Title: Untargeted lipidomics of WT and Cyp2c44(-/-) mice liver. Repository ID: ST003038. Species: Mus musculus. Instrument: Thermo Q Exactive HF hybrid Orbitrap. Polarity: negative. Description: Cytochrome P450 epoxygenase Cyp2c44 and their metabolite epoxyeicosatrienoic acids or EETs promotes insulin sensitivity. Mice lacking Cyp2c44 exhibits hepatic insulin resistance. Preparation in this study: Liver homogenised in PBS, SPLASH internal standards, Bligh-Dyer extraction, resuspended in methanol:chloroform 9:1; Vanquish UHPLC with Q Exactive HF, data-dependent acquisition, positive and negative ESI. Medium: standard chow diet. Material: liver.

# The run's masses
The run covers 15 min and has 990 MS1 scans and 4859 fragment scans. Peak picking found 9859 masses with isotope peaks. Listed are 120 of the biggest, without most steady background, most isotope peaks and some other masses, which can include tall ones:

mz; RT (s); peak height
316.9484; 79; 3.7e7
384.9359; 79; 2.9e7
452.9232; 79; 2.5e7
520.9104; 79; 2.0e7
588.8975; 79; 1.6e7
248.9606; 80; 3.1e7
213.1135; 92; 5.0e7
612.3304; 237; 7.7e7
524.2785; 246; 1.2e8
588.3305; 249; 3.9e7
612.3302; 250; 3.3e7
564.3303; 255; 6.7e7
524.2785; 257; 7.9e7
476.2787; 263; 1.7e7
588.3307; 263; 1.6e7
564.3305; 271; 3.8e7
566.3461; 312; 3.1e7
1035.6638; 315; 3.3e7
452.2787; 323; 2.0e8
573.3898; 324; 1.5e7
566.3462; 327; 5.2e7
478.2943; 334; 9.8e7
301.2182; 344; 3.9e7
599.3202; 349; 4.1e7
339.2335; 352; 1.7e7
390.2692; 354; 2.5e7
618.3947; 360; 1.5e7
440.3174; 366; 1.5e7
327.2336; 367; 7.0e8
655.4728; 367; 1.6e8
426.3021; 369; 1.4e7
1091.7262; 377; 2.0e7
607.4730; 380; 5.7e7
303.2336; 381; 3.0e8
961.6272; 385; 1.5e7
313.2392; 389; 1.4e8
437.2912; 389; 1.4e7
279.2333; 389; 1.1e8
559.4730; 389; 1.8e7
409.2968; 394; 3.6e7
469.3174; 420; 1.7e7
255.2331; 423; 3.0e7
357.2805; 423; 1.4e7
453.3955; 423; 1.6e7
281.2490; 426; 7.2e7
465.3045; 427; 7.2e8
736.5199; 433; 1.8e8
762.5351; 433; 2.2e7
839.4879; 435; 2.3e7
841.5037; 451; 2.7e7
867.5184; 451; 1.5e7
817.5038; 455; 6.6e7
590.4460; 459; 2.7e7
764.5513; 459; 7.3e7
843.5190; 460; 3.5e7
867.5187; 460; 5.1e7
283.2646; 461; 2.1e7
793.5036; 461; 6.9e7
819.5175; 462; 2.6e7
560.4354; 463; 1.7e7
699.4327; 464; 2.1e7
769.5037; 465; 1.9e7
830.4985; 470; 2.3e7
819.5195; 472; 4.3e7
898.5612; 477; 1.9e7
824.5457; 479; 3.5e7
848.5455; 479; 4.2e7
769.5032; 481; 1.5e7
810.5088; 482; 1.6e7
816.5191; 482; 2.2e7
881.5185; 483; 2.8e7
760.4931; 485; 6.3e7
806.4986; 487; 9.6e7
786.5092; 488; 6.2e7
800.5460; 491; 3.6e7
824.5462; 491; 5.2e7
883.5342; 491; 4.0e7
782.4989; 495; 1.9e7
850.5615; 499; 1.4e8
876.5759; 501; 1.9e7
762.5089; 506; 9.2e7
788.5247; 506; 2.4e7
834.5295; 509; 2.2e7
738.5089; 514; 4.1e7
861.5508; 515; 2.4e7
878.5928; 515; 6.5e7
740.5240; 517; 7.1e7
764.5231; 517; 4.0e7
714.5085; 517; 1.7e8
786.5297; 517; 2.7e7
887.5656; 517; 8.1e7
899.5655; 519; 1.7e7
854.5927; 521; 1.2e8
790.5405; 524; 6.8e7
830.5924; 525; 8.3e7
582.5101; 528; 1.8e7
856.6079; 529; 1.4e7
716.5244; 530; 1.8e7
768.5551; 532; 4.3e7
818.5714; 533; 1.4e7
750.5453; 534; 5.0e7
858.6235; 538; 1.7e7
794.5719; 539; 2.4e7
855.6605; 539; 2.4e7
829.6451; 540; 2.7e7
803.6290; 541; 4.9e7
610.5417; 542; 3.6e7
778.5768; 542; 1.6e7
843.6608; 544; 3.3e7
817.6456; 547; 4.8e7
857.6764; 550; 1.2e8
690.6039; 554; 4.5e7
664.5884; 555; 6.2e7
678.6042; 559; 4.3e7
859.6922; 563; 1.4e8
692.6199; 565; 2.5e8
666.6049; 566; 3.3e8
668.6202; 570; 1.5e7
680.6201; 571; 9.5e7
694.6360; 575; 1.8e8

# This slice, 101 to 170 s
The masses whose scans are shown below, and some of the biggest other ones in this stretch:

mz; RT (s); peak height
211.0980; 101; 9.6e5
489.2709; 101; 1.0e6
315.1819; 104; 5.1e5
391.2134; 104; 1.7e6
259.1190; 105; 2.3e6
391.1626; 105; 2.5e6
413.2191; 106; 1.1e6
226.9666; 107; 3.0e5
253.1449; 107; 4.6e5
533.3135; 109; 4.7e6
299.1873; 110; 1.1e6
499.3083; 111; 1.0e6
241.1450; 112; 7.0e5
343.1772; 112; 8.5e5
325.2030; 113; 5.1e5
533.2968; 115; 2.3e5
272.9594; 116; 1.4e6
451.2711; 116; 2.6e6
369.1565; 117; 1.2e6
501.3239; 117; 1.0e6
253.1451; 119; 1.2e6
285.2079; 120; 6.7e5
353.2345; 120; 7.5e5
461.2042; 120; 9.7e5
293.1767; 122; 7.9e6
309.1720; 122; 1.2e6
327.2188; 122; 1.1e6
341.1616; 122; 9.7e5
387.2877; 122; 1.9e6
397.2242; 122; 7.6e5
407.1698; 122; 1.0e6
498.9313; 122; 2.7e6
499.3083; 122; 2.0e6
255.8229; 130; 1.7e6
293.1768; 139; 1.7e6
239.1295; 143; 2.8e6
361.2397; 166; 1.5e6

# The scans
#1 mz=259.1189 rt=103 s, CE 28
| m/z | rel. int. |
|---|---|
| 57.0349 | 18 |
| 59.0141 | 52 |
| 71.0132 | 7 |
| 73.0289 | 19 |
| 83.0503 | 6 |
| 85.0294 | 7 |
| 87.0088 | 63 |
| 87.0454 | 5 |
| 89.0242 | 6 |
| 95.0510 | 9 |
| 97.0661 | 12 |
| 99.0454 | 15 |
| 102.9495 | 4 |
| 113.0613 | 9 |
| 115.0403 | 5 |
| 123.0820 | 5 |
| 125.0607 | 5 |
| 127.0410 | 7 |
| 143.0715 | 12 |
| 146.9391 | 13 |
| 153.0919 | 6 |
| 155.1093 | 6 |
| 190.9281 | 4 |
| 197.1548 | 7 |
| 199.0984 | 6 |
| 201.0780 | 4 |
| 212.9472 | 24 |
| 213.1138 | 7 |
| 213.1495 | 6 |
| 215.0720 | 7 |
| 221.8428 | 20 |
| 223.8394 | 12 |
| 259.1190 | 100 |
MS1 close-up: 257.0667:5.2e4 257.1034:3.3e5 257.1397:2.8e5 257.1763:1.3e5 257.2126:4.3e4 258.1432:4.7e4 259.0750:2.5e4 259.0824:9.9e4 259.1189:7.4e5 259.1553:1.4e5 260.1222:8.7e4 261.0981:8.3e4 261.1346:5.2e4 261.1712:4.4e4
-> Composition C12H19O6-; not identified further. (p = 0.99).
Assigned peaks: 57.0349: C3H5O-; 59.0141: C2H3O2-; 71.0132: C3H3O2-; 73.0289: C3H5O2-; 83.0503: C5H7O-; 85.0294: C4H5O2-; 87.0088: C3H3O3-; 87.0454: C4H7O2-; 89.0242: C3H5O3-; 95.0510: C6H7O-; 97.0661: C6H9O-; 99.0454: C5H7O2-; 113.0613: C6H9O2-; 115.0403: C5H7O3-; 123.0820: C8H11O-; 125.0607: C7H9O2-; 127.0410: C6H7O3-; 143.0715: C7H11O3-; 153.0919: C9H13O2-; 199.0984: C10H15O4-; 201.0780: C9H13O5-; 213.1138: C11H17O4-; 259.1190: C12H19O6- precursor

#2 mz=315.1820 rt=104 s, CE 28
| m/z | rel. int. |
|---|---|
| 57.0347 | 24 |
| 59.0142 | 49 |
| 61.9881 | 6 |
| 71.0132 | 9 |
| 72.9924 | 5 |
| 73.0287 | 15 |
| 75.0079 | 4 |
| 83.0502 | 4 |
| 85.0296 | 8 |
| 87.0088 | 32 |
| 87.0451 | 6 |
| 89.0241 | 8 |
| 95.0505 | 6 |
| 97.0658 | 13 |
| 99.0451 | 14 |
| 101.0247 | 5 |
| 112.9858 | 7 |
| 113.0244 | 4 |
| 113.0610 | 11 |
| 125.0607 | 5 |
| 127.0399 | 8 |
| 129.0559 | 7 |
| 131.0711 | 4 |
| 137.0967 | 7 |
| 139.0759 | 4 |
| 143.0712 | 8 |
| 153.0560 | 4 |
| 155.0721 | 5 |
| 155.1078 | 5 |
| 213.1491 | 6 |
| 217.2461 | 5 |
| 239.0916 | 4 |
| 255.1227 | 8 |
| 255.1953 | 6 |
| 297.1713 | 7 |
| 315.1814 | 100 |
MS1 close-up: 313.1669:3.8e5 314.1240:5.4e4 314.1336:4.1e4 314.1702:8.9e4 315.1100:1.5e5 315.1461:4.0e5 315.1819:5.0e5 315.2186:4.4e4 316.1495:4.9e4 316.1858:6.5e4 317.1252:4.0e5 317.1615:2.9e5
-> Composition C16H27O6-; not identified further. (p = 0.96).
Assigned peaks: 57.0347: C3H5O-; 59.0142: C2H3O2-; 71.0132: C3H3O2-; 72.9924: C2HO3-; 73.0287: C3H5O2-; 83.0502: C5H7O-; 85.0296: C4H5O2-; 87.0088: C3H3O3-; 87.0451: C4H7O2-; 89.0241: C3H5O3-; 95.0505: C6H7O-; 97.0658: C6H9O-; 99.0451: C5H7O2-; 101.0247: C4H5O3-; 113.0244: C5H5O3-; 113.0610: C6H9O2-; 125.0607: C7H9O2-; 127.0399: C6H7O3-; 129.0559: C6H9O3-; 131.0711: C6H11O3-; 137.0967: C9H13O-; 139.0759: C8H11O2-; 143.0712: C7H11O3-; 153.0560: C8H9O3-; 155.0721: C8H11O3-; 155.1078: C9H15O2-; 213.1491: C12H21O3-; 297.1713: C16H25O5-; 315.1814: C16H27O6- precursor

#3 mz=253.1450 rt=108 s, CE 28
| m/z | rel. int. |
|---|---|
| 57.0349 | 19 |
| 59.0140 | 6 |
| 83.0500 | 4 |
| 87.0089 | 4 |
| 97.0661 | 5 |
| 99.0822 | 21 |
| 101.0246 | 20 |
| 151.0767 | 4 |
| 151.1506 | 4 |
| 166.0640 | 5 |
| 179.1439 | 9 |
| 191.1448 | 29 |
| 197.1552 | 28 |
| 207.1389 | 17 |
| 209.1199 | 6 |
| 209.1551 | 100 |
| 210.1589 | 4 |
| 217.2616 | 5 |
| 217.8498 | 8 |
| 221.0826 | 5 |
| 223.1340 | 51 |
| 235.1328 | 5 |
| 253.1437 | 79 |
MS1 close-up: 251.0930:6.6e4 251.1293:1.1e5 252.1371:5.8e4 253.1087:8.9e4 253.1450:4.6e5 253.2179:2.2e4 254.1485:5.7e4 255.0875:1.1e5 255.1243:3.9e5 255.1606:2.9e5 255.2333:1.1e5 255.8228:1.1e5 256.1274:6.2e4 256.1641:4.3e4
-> Composition C14H21O4-; not identified further. (p = 1.00).
Assigned peaks: 57.0349: C3H5O-; 59.0140: C2H3O2-; 87.0089: C3H3O3-; 97.0661: C6H9O-; 99.0822: C6H11O-; 101.0246: C4H5O3-; 151.0767: C9H11O2-; 179.1439: C12H19O-; 191.1448: C13H19O-; 197.1552: C12H21O2-; 207.1389: C13H19O2-; 209.1551: C13H21O2-; 223.1340: C13H19O3-; 253.1437: C14H21O4- precursor

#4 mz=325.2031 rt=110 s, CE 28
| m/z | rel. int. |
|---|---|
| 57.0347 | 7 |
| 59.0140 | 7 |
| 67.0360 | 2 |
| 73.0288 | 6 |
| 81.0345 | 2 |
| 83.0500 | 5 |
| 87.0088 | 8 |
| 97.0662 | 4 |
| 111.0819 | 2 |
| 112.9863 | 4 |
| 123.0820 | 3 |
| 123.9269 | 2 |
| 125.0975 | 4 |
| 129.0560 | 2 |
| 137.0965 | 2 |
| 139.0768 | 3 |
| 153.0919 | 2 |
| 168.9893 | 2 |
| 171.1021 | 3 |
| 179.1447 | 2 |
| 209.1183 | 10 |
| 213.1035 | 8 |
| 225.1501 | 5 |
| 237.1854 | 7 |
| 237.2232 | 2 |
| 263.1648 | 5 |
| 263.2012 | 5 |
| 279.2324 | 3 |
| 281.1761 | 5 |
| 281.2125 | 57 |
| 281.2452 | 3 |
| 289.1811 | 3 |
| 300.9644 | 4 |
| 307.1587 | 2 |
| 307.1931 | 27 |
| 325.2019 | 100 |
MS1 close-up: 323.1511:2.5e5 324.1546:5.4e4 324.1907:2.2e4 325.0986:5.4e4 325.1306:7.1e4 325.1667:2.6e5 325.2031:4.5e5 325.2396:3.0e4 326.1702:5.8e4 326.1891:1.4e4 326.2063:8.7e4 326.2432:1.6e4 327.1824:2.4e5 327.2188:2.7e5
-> Composition C18H29O5-; not identified further. (p = 0.94).
Assigned peaks: 57.0347: C3H5O-; 59.0140: C2H3O2-; 73.0288: C3H5O2-; 83.0500: C5H7O-; 87.0088: C3H3O3-; 97.0662: C6H9O-; 123.0820: C8H11O-; 125.0975: C8H13O-; 139.0768: C8H11O2-; 171.1021: C9H15O3-; 209.1183: C12H17O3-; 225.1501: C13H21O3-; 237.1854: C15H25O2-; 263.1648: C16H23O3-; 263.2012: C17H27O2-; 281.1761: C16H25O4-; 281.2125: C17H29O3-; 289.1811: C18H25O3-; 307.1931: C18H27O4-; 325.2019: C18H29O5- precursor

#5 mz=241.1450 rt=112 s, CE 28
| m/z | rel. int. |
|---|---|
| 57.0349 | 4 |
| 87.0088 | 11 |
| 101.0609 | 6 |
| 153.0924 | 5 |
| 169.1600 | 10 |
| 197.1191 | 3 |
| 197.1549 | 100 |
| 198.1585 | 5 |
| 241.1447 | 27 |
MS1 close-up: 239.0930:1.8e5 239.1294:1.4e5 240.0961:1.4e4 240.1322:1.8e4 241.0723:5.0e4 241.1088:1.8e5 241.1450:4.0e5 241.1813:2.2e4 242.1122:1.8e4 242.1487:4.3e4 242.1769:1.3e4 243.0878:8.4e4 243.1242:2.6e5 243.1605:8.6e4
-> Ion C13H21O4-, likely [M-H]- of C13H22O4; structure open. (p = 0.97).
Assigned peaks: 87.0088: C3H3O3-; 101.0609: C5H9O2-; 153.0924: C9H13O2-; 169.1600: C11H21O-; 197.1549: C12H21O2-; 241.1447: C13H21O4- precursor

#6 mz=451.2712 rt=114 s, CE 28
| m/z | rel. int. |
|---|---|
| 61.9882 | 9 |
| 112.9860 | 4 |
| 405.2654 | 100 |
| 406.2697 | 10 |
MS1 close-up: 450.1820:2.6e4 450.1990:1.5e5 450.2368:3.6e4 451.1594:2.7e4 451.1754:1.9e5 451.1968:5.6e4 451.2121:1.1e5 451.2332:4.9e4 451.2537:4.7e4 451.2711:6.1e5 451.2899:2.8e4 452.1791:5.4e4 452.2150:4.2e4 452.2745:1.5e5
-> Composition C25H39O7-; not identified further. (p = 1.00).
Assigned peaks: 405.2654: C24H37O5-

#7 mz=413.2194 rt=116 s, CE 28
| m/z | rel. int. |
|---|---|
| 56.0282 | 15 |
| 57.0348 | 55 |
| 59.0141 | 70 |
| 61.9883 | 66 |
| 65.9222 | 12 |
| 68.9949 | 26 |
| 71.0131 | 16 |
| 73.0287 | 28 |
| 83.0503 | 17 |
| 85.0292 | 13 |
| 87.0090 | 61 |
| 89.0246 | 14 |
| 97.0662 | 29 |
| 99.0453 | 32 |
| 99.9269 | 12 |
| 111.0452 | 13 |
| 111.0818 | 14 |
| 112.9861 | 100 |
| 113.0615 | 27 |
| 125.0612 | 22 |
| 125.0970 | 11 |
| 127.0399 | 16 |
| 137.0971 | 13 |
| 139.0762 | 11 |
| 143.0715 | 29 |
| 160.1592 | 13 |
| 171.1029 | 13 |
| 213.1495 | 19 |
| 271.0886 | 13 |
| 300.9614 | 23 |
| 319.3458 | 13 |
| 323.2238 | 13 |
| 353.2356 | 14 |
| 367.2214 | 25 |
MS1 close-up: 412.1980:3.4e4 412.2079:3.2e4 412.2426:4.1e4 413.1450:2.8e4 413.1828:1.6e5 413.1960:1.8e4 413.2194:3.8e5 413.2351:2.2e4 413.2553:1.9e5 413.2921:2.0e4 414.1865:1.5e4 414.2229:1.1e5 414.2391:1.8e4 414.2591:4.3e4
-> Best ion formula, uncertain: C21H33O8-. This ion alone may not settle the call. (p = 0.69) The spectrum may be mixed.
Assigned peaks: 57.0348: C3H5O-; 59.0141: C2H3O2-; 71.0131: C3H3O2-; 73.0287: C3H5O2-; 83.0503: C5H7O-; 85.0292: C4H5O2-; 87.0090: C3H3O3-; 89.0246: C3H5O3-; 97.0662: C6H9O-; 99.0453: C5H7O2-; 111.0452: C6H7O2-; 111.0818: C7H11O-; 113.0615: C6H9O2-; 125.0612: C7H9O2-; 125.0970: C8H13O-; 127.0399: C6H7O3-; 137.0971: C9H13O-; 139.0762: C8H11O2-; 143.0715: C7H11O3-; 171.1029: C9H15O3-; 213.1495: C12H21O3-; 323.2238: C19H31O4-

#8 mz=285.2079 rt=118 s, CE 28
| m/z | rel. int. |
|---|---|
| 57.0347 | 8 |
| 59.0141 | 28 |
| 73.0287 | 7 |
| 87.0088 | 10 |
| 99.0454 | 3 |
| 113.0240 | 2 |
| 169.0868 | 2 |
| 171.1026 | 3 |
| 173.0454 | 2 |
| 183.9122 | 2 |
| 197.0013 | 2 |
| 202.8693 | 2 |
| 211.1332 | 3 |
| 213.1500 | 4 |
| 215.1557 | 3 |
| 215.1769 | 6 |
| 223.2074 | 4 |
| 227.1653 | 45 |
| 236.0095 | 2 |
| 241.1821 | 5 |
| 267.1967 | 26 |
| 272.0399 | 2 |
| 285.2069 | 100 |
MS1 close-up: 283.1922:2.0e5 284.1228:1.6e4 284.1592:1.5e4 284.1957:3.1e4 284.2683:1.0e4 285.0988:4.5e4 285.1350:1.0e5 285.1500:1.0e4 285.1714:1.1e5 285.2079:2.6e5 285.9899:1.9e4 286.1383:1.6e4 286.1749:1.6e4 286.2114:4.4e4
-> Neutral losses: H2O to 267.1967. Tentative formulas, best first: C16H29O4-, score 0.96. Assuming C16H29O4-: fragment formulas: 267.1967 C16H27O3-, 241.1821 C14H25O3-, 227.1653 C13H23O3-, 223.2074 C15H27O-, 213.1500 C12H21O3-, 171.1026 C9H15O3-, 169.0868 C9H13O3-, 113.0240 C5H5O3-, 99.0454 C5H7O2-, 87.0088 C3H3O3-, 73.0287 C3H5O2-, 59.0141 C2H3O2-, 57.0347 C3H5O-. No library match. The spectrum may be mixed.

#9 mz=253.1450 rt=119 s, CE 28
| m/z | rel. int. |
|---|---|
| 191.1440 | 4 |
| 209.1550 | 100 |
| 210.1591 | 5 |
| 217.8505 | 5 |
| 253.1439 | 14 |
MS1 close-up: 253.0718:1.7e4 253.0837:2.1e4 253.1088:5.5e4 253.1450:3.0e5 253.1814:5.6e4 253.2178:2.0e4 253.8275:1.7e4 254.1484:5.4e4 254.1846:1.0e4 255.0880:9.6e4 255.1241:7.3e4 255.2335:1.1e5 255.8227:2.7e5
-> Composition C14H21O4-; not identified further. (p = 1.00).
Assigned peaks: 209.1550: C13H21O2-; 253.1439: C14H21O4- precursor

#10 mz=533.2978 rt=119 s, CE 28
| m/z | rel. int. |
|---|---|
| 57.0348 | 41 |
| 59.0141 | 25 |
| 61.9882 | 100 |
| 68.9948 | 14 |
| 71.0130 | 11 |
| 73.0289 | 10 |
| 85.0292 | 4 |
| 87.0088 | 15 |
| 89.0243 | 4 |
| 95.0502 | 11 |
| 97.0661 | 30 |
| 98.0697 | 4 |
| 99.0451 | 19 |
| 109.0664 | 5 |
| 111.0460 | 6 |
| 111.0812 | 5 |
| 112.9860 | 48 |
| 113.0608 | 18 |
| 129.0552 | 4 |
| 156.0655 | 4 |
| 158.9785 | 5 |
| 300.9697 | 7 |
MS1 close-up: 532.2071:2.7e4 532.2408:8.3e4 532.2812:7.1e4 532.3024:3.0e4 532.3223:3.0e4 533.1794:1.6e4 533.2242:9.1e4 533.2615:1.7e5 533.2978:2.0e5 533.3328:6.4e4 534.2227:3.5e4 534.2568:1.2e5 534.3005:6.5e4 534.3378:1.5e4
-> By mass alone: 113.0608 C6H9O2-, 111.0460 C6H7O2-, 109.0664 C7H9O-, 99.0451 C5H7O2-, 97.0661 C6H9O-, 95.0502 C6H7O-, 87.0088 C3H3O3-, 59.0141 C2H3O2-, 57.0348 C3H5O-. Formula: undetermined. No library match. The spectrum may be mixed.

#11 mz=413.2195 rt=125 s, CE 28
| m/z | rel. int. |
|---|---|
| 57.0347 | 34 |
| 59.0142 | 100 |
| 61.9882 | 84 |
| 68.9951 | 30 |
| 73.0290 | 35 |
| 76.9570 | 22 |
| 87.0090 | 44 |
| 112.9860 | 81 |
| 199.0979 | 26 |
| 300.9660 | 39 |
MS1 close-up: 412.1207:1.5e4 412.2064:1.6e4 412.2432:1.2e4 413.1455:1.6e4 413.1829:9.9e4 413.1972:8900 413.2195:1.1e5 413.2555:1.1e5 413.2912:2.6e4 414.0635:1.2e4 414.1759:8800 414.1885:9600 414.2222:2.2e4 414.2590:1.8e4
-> Best ion formula, uncertain: C21H33O8-. This ion alone may not settle the call. The spectrum may be mixed.

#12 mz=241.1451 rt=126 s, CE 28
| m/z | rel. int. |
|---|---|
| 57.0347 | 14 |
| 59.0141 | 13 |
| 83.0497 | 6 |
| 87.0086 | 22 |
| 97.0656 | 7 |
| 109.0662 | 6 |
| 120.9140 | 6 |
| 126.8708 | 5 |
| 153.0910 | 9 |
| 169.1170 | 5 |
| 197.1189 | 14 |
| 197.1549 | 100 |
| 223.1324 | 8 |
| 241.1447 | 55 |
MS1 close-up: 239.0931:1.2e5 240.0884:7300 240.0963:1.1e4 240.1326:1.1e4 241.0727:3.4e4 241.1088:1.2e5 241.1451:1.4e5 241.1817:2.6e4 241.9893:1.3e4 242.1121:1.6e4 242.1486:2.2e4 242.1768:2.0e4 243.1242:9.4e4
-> Composition C13H21O4-; not identified further. (p = 0.94).
Assigned peaks: 57.0347: C3H5O-; 59.0141: C2H3O2-; 83.0497: C5H7O-; 87.0086: C3H3O3-; 97.0656: C6H9O-; 109.0662: C7H9O-; 197.1189: C11H17O3-; 197.1549: C12H21O2-; 241.1447: C13H21O4- precursor

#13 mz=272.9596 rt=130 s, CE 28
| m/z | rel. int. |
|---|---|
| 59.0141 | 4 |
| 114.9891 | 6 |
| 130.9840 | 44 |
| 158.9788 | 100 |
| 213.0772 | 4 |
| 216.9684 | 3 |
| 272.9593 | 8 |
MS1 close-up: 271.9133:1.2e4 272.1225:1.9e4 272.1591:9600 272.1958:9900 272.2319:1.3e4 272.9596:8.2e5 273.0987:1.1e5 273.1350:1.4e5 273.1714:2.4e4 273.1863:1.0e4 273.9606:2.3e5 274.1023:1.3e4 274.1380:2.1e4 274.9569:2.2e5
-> Likely inorganic or metal-containing ion. (p = 0.80)

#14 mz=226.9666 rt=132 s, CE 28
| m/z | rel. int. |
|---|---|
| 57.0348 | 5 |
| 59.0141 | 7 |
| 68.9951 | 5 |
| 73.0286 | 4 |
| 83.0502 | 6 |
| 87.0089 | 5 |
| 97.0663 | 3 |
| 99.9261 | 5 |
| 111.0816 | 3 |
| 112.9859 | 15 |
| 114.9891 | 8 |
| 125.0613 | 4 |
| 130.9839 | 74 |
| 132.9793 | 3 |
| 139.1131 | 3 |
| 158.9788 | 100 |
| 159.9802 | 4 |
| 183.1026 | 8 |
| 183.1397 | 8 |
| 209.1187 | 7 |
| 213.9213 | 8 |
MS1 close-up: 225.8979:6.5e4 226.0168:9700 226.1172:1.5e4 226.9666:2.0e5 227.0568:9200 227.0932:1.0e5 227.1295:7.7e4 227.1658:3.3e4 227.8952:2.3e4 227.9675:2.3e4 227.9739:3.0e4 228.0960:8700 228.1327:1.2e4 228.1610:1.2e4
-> Formula: undetermined. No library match. The spectrum may be mixed.

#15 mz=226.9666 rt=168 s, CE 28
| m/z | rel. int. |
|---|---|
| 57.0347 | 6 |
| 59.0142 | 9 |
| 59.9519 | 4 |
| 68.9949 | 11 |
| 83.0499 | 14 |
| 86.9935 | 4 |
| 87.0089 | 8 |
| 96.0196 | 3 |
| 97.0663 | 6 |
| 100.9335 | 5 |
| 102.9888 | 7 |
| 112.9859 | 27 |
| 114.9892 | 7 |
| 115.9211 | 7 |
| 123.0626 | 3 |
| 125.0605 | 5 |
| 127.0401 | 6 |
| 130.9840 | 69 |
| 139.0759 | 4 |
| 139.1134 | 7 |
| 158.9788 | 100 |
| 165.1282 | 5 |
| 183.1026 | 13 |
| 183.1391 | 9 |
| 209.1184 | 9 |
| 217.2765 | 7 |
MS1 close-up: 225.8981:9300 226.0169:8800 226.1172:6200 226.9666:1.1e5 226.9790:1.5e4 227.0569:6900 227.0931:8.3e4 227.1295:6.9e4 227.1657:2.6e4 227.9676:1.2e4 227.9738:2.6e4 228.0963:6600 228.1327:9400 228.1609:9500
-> Formula: undetermined. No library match. The spectrum may be mixed.

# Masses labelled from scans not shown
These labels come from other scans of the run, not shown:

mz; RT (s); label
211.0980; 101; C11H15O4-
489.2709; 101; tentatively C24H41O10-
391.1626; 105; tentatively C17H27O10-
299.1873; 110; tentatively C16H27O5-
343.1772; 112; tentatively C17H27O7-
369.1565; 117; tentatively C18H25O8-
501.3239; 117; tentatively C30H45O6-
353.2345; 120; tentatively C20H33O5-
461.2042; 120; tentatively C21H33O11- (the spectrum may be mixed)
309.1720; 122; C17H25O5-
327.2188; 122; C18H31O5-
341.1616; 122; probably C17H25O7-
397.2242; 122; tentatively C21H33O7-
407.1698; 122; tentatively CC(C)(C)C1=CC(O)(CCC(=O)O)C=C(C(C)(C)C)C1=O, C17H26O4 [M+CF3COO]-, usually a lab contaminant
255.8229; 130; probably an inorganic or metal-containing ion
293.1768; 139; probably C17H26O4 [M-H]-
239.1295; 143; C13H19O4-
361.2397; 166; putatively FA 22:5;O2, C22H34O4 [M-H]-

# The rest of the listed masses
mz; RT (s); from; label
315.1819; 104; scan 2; C16H27O6-
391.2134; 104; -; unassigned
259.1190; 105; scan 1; C12H19O6-
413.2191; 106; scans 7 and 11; tentatively C21H33O8- (the spectrum may be mixed)
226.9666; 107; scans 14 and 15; unassigned
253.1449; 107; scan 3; C14H21O4-
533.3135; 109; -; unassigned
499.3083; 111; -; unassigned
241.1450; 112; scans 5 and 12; probably C13H22O4 [M-H]-
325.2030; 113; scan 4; C18H29O5-
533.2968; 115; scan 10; unassigned
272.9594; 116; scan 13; probably an inorganic or metal-containing ion
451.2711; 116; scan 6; C25H39O7-
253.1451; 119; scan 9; C14H21O4-
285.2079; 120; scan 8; unassigned
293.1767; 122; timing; probably [M-H]- of the molecule that gives 407.1698 (tentatively CC(C)(C)C1=CC(O)(CCC(=O)O)C=C(C(C)(C)C)C1=O), usually a lab contaminant
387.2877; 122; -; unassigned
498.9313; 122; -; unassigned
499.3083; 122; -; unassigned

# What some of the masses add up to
- At 122 s, 2 masses probably come from one molecule, tentatively CC(C)(C)C1=CC(O)(CCC(=O)O)C=C(C(C)(C)C)C1=O (C17H26O4), usually a lab contaminant: 407.1698 [M+CF3COO]- and 293.1767 [M-H]-.